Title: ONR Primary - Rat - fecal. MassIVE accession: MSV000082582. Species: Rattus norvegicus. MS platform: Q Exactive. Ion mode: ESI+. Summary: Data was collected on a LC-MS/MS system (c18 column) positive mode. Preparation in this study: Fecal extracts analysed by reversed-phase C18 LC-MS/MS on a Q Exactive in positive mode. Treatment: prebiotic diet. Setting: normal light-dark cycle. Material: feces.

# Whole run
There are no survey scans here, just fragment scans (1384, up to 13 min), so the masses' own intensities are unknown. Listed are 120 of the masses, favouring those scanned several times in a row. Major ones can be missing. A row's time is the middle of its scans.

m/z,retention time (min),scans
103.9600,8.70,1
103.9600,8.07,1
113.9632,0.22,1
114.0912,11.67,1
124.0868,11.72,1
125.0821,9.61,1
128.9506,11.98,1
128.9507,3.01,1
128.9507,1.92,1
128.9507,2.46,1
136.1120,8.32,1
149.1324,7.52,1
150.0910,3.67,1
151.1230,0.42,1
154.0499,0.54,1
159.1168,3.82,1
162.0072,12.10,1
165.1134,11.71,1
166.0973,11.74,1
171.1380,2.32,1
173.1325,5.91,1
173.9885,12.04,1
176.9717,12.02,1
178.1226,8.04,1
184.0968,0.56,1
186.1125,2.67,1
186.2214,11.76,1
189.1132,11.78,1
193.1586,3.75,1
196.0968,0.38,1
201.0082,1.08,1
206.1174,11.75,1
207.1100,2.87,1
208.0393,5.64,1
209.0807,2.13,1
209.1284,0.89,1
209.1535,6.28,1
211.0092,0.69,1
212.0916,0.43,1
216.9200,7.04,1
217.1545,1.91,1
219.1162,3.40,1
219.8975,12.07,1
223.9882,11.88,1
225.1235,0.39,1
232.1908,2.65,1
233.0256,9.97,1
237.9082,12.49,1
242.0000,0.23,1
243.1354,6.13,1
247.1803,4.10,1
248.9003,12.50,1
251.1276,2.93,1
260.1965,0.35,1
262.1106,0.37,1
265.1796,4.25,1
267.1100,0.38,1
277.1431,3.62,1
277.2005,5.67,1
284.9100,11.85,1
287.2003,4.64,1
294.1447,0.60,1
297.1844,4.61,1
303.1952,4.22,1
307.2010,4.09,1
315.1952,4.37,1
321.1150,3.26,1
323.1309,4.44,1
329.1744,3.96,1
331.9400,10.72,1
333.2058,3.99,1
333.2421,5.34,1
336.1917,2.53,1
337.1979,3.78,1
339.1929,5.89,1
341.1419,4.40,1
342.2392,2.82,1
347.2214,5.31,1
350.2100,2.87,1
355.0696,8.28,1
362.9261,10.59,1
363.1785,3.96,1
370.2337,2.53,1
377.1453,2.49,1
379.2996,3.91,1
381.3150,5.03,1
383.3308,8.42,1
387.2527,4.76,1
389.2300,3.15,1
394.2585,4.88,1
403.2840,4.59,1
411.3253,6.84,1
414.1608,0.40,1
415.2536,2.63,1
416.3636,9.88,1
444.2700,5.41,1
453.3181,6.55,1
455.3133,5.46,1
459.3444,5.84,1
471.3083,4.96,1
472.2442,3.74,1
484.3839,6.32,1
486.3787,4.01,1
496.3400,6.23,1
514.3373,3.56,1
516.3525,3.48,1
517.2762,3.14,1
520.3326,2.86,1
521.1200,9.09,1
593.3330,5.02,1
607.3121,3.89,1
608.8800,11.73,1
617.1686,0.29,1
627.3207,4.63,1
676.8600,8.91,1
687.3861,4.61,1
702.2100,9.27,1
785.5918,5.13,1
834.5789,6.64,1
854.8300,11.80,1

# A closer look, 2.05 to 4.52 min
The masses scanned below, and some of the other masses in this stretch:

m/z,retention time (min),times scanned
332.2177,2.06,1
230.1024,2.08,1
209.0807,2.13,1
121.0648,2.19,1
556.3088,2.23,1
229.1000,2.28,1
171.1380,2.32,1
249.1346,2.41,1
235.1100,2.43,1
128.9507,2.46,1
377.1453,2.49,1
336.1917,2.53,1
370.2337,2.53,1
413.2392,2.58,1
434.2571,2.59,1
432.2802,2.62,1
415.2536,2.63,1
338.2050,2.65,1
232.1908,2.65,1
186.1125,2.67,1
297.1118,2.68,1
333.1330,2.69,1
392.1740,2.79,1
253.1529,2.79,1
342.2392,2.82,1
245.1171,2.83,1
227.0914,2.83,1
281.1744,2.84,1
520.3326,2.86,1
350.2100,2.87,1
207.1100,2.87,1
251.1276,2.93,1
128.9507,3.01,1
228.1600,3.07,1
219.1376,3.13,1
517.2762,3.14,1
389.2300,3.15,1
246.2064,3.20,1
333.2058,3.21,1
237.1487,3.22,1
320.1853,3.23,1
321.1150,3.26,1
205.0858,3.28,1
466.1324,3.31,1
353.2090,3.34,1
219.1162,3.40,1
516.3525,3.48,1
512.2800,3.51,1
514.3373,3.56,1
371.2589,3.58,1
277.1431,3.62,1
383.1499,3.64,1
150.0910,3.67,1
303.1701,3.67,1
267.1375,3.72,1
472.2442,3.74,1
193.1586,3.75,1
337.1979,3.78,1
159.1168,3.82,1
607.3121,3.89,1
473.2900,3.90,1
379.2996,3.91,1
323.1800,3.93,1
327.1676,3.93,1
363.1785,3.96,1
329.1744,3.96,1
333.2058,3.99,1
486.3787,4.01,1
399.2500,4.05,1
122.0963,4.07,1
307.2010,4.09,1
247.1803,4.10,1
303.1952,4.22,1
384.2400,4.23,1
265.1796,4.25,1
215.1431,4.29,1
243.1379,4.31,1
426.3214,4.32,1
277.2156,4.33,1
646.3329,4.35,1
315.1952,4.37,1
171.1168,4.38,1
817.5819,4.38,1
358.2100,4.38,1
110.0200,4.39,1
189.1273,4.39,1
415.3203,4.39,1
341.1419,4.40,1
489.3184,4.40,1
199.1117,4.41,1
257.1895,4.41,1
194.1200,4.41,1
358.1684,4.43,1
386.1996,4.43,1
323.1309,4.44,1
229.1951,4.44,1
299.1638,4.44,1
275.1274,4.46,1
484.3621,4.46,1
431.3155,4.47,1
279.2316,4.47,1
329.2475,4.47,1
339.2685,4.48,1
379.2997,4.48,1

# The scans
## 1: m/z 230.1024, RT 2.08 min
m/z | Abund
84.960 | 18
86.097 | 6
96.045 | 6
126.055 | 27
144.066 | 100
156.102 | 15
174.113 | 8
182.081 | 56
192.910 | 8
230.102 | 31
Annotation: Losses from the precursor: C2H2O3 to 156.102. Peaks explained: 182.081 C9H12NO3+, 144.066 C6H10NO3+. Tentative composition C10H16NO5+.

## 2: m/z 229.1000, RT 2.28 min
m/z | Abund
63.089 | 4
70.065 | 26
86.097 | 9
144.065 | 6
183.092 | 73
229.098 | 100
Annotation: Fragments with one fitting formula: 86.097 C5H12N+, 70.065 C4H8N+. Commonly read as 70.065 (proline immonium), though other structures fit. No confident formula. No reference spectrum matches.

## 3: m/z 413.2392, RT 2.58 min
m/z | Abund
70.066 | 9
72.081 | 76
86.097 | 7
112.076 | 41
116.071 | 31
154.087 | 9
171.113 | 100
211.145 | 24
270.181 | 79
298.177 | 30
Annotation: Tentative composition C19H33N4O6+. Another ion of the same compound would help confirm this.

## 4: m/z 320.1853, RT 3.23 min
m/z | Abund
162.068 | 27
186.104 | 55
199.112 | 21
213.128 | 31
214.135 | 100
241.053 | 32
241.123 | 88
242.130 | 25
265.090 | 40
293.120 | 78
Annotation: Tentative composition C18H26NO4+.

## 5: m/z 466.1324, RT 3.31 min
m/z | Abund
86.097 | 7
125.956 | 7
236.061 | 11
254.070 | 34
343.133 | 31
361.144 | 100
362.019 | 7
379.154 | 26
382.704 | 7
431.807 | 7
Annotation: Fragments with one fitting formula: 86.097 C5H12N+. No confident formula. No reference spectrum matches.

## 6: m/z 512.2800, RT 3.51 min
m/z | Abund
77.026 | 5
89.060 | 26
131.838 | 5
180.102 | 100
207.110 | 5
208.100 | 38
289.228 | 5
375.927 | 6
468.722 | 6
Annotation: Fragment formulas: 289.228 C18H29N2O+, 208.100 C8H18NO3S+, 180.102 C10H14NO2+. Tentative composition C25H42N3O6S+.

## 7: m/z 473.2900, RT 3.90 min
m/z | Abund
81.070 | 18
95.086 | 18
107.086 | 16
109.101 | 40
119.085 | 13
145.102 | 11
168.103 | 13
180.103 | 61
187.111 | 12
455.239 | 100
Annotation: Fragments with one fitting formula: 119.085 C9H11+, 109.101 C8H13+, 107.086 C8H11+, 95.086 C7H11+, 81.070 C6H9+. No confident formula. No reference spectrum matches.

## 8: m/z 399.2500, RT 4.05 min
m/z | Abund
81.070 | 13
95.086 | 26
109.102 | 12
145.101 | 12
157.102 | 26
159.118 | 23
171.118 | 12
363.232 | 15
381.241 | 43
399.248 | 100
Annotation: Losses from the precursor: H2O to 381.241. Candidate ion formulas, none certain: C18H40O7P+, score 0.67; C23H36NaO4+, score 0.20. If right, neutral C18H39O7P, [M+H]+. Under C18H40O7P+: assigned product ions: 381.241 C18H38O6P+, 157.102 C12H13+, 95.086 C7H11+. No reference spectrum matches.

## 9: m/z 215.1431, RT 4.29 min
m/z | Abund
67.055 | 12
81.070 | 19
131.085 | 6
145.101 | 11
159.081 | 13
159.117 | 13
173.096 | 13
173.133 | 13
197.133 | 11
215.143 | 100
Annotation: The ion is C15H19O+.

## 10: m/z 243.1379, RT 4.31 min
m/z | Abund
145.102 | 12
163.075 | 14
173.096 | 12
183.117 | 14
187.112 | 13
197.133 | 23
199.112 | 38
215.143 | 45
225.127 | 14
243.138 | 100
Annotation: Fragments: 215.143 C15H19O+, 199.112 C14H15O+. The ion is C16H19O2+.

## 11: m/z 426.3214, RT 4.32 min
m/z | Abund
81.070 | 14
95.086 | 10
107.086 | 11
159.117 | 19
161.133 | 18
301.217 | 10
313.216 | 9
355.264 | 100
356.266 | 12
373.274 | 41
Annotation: Peaks explained: 373.274 C24H37O3+, 355.264 C24H35O2+, 159.117 C12H15+. Formula C24H40O5, ion [M+NH4]+. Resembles cholic acid (C(CC(C)C1CCC2C3C(O)CC4CC(O)CCC4(C)C3CC(O)C12C)C(=O)O) but not peak for peak; possibly an isomer.

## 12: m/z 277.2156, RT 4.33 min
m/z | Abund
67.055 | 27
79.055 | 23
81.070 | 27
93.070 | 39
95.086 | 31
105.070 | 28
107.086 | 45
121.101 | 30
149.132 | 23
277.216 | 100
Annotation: Assigned product ions: 107.086 C8H11+, 95.086 C7H11+, 93.070 C7H9+. The ion is C18H29O2+.

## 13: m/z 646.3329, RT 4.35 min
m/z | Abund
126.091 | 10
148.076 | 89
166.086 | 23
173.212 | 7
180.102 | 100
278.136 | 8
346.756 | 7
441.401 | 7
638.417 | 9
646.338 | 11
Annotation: Candidate ion formulas, none certain: C31H53NO11P+, score 0.09. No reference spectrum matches.

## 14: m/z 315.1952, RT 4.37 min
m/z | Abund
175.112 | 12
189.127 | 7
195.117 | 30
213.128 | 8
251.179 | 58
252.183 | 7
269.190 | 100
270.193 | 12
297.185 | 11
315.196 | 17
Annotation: The ion is C20H27O3+. Class: Prenol lipids.

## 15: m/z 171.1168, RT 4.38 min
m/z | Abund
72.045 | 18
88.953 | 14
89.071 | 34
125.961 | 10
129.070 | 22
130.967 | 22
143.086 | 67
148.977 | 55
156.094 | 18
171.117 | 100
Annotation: Losses from the precursor: C2H4 to 143.086, C3H6 to 129.070. The ion is C13H15+. A better scan would help confirm this.

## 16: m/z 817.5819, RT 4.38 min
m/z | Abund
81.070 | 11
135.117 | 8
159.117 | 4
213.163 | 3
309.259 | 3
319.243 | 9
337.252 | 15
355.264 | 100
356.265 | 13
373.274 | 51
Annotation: Appears at about the same time as scan 11, and the two masses fit one molecule, C24H40O5, as [M+NH4]+ there and [2M+H]+ here. So this ion is probably C48H81O10+.

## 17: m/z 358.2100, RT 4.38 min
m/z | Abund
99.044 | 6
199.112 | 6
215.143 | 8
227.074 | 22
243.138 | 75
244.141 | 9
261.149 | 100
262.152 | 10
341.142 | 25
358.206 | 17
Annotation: Fragments with one fitting formula: 99.044 C5H7O2+. No confident formula. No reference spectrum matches.

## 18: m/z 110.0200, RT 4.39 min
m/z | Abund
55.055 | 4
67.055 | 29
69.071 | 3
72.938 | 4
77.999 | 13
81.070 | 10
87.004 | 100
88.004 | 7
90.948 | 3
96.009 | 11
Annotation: No confident formula. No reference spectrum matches.

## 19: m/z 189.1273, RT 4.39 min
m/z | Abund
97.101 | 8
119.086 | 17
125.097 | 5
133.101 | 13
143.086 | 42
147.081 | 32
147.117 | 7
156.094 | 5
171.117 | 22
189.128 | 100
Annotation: The ion is C13H17O+.

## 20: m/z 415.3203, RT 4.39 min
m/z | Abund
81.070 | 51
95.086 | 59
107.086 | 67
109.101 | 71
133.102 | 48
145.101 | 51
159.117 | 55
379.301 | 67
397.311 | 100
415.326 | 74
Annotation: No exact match. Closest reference: cholestan-6-oxo-3,5-diol (LMST01010126), CC(C)CCCC(C)C1CCC2C3CC(=O)C4(O)CC(O)CCC4(C)C3CCC12C ([M+H-H2O]+ 401.3414), shifted by +13.9793 (+O -H2). 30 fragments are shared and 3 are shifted. That gives C27H43O3+. The formula is firmer than the structure.

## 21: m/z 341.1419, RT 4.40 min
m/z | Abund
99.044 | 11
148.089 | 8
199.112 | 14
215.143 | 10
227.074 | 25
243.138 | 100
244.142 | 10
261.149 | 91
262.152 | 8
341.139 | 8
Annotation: Tentative composition C17H25O5S+. Another ion of the same compound would help confirm this.

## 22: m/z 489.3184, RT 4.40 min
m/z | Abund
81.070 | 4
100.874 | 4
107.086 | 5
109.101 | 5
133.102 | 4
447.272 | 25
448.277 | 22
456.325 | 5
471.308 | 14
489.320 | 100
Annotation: Losses from the precursor: H2O to 471.308, C3H6 to 447.272. Peaks explained: 471.308 C27H44NaO5+, 447.272 C24H40NaO6+, 133.102 C10H13+, 109.101 C8H13+, 107.086 C8H11+, 81.070 C6H9+. Tentative composition C27H46NaO6+. Class: Steroids and steroid derivatives.

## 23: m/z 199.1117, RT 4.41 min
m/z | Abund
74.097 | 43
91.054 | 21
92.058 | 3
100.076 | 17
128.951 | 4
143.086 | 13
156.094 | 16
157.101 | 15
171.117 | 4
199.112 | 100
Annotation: Losses from the precursor: C2H2O to 157.101. The ion is C14H15O+. A better scan would help confirm this.

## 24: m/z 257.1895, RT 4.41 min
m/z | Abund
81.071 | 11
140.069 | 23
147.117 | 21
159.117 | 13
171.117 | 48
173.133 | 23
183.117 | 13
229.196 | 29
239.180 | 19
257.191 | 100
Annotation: The ion is C18H25O+.

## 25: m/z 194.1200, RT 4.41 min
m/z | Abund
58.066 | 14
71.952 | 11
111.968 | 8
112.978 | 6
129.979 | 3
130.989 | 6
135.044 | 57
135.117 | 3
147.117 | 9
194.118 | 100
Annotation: C11H16NO2+; most likely C11H15NO2 as [M+H]+. No structure assigned.

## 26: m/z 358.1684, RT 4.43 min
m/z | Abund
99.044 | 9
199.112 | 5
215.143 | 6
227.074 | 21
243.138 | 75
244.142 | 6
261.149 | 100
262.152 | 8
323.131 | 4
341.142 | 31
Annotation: The ion is C17H28NO5S+.

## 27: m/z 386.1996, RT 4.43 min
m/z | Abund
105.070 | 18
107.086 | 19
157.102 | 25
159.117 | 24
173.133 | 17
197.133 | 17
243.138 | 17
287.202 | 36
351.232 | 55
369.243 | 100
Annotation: Fragments with one fitting formula: 173.133 C13H17+, 159.117 C12H15+, 157.102 C12H13+, 107.086 C8H11+, 105.070 C8H9+. No confident formula. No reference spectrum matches.

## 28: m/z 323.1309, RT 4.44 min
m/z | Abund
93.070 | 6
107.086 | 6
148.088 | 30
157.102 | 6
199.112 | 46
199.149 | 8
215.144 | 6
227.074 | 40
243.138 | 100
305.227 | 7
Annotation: Fragments with one fitting formula: 157.102 C12H13+, 107.086 C8H11+, 93.070 C7H9+. Candidate ion formulas, none certain: C17H23O4S+, score 0.77. If right, neutral C17H22O4S, [M+H]+. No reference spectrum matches.

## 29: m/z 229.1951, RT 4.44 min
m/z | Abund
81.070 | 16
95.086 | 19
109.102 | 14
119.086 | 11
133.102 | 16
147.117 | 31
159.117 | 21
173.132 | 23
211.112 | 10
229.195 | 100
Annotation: The ion is C17H25+.

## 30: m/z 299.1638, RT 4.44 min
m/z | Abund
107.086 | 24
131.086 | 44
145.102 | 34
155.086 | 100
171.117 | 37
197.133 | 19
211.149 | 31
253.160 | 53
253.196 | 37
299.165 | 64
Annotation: Assigned product ions: 253.160 C18H21O+, 155.086 C12H11+, 131.086 C10H11+. The ion is C19H23O3+.

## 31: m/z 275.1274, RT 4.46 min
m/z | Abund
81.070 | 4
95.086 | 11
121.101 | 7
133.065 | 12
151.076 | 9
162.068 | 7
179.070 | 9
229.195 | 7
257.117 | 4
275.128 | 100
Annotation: The ion is C16H19O4+.

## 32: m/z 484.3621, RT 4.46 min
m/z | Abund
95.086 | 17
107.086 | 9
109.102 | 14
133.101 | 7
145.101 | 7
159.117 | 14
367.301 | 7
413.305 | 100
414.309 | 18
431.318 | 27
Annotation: Fragment formulas: 413.305 C27H41O3+, 95.086 C7H11+. Level 3: related to the [M+NH4]+ ion of trihydroxycholestanoic acid, CC(CCCC(C)C1CCC2C3C(O)CC4CC(O)CCC4(C)C3CC(O)C12C)C(=O)O, with +O (+15.9949 Da). (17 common, 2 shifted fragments) Likely C27H46O6, observed as [M+NH4]+. The formula is firmer than the structure.

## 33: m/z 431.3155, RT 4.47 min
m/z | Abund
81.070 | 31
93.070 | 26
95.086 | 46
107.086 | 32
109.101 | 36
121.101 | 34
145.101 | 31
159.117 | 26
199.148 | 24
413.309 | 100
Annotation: Elutes with scan 32, and the two masses fit one molecule, C27H46O6, as [M+NH4]+ there and [M+H-2H2O]+ here. So this ion is probably C27H43O4+.

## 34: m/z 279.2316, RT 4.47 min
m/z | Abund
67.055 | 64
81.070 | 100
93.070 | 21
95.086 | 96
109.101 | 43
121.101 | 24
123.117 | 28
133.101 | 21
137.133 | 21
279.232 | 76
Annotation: The ion is C18H31O2+. Class: Fatty Acyls.

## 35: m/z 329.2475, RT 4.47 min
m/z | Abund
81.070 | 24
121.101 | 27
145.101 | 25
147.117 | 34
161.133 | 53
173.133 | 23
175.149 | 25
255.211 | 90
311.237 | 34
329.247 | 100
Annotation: The ion is C22H33O2+. Class: Steroids and steroid derivatives.

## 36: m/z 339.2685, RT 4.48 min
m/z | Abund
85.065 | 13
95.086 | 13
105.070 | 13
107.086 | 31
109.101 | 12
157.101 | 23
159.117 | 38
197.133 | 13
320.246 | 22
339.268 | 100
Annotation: The ion is C24H35O+.

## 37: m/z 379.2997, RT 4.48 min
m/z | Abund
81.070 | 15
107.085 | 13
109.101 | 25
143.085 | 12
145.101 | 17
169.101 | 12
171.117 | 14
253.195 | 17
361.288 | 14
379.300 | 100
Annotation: Fragment formulas: 361.288 C27H37+, 253.195 C19H25+, 171.117 C13H15+, 145.101 C11H13+, 109.101 C8H13+, 81.070 C6H9+. The ion is C27H39O+. Class: Steroids and steroid derivatives.

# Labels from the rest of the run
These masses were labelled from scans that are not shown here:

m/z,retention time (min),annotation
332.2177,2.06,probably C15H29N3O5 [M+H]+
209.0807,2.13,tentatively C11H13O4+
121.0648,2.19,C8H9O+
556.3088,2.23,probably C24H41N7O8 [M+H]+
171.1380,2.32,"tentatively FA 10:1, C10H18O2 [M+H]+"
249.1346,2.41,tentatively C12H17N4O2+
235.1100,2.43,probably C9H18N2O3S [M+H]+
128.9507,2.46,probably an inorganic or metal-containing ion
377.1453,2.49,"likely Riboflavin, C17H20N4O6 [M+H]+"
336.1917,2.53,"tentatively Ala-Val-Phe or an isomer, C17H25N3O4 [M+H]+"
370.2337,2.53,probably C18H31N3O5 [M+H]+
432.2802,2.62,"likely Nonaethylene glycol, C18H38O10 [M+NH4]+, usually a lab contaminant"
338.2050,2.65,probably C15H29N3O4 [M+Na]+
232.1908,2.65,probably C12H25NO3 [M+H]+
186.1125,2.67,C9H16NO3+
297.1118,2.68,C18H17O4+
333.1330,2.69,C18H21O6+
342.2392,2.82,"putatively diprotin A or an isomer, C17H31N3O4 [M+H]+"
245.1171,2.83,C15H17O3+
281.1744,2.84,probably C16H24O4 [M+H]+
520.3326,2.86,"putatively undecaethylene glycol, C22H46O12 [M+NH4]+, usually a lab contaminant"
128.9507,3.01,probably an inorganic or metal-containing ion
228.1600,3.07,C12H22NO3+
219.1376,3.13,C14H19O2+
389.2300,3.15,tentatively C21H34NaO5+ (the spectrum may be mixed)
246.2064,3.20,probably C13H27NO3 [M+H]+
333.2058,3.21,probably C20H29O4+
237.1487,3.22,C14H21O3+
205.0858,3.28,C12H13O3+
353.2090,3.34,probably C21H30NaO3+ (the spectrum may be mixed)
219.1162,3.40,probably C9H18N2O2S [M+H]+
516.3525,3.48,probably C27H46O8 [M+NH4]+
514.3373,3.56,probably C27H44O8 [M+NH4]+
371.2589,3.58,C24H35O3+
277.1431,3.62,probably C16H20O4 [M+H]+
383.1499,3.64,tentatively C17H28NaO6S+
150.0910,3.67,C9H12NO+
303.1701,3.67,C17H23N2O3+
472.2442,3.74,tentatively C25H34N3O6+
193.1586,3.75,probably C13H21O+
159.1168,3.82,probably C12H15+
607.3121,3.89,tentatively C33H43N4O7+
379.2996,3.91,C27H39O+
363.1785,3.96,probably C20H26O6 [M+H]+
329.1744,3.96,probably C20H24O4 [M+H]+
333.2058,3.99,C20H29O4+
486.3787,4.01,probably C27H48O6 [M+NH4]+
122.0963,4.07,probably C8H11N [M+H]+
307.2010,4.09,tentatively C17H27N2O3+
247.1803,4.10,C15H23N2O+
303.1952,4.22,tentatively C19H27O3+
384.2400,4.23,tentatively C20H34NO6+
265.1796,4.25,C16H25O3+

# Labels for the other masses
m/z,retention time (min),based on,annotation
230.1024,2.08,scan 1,tentatively C10H16NO5+
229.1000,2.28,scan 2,unlabelled
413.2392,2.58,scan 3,tentatively C19H33N4O6+
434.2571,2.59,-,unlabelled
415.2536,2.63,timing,"probably [M+H]+ of the molecule that gives 432.2802 (likely Nonaethylene glycol), usually a lab contaminant"
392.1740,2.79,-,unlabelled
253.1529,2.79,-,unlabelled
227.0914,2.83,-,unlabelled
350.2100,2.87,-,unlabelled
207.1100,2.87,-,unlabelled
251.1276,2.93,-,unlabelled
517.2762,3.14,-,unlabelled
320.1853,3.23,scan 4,tentatively C18H26NO4+
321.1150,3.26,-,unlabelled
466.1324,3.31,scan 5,unlabelled
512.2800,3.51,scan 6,tentatively C25H42N3O6S+
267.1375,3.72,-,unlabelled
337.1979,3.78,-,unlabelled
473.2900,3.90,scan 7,unlabelled
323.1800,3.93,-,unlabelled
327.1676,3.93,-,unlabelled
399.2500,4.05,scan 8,unlabelled
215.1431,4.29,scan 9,C15H19O+
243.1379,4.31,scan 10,C16H19O2+
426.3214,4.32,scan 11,"tentatively cholic acid or an isomer, C24H40O5 [M+NH4]+"
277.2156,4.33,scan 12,C18H29O2+
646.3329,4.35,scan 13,unlabelled
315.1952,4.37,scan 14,C20H27O3+
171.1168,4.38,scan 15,probably C13H15+
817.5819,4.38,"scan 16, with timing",probably [2M+H]+ of the molecule that gives 426.3214 (tentatively cholic acid or an isomer)
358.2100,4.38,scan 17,unlabelled
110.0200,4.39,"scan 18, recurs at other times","unlabelled (perhaps background, or a peak's tail)"
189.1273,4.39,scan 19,C13H17O+
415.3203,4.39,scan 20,C27H43O3+
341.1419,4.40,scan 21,tentatively C17H25O5S+
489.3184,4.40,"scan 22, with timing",probably [M+Na]+ of the molecule that gives 484.3621 (C27H46O6)
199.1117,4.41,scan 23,probably C14H15O+
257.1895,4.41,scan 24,C18H25O+
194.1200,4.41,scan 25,probably C11H15NO2 [M+H]+
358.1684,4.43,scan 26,C17H28NO5S+
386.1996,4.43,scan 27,unlabelled
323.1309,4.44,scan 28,unlabelled
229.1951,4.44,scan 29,C17H25+
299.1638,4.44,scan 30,C19H23O3+
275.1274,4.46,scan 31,C16H19O4+
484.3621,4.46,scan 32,probably C27H46O6 [M+NH4]+
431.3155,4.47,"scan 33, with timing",probably [M+H-2H2O]+ of the molecule that gives 484.3621 (C27H46O6)
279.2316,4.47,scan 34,C18H31O2+
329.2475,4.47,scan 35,C22H33O2+
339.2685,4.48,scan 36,C24H35O+
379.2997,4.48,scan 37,C27H39O+

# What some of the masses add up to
- At 2.62 min, 2 masses probably come from one molecule, likely Nonaethylene glycol (C18H38O10), usually a lab contaminant: 432.2802 [M+NH4]+ and 415.2536 [M+H]+.
- At 4.32 min, 2 masses probably come from one molecule, tentatively cholic acid or an isomer (C24H40O5): 426.3214 [M+NH4]+ and 817.5819 [2M+H]+.
- At 4.46 min, 3 masses probably come from one molecule, C27H46O6: 484.3621 [M+NH4]+, 489.3184 [M+Na]+ and 431.3155 [M+H-2H2O]+.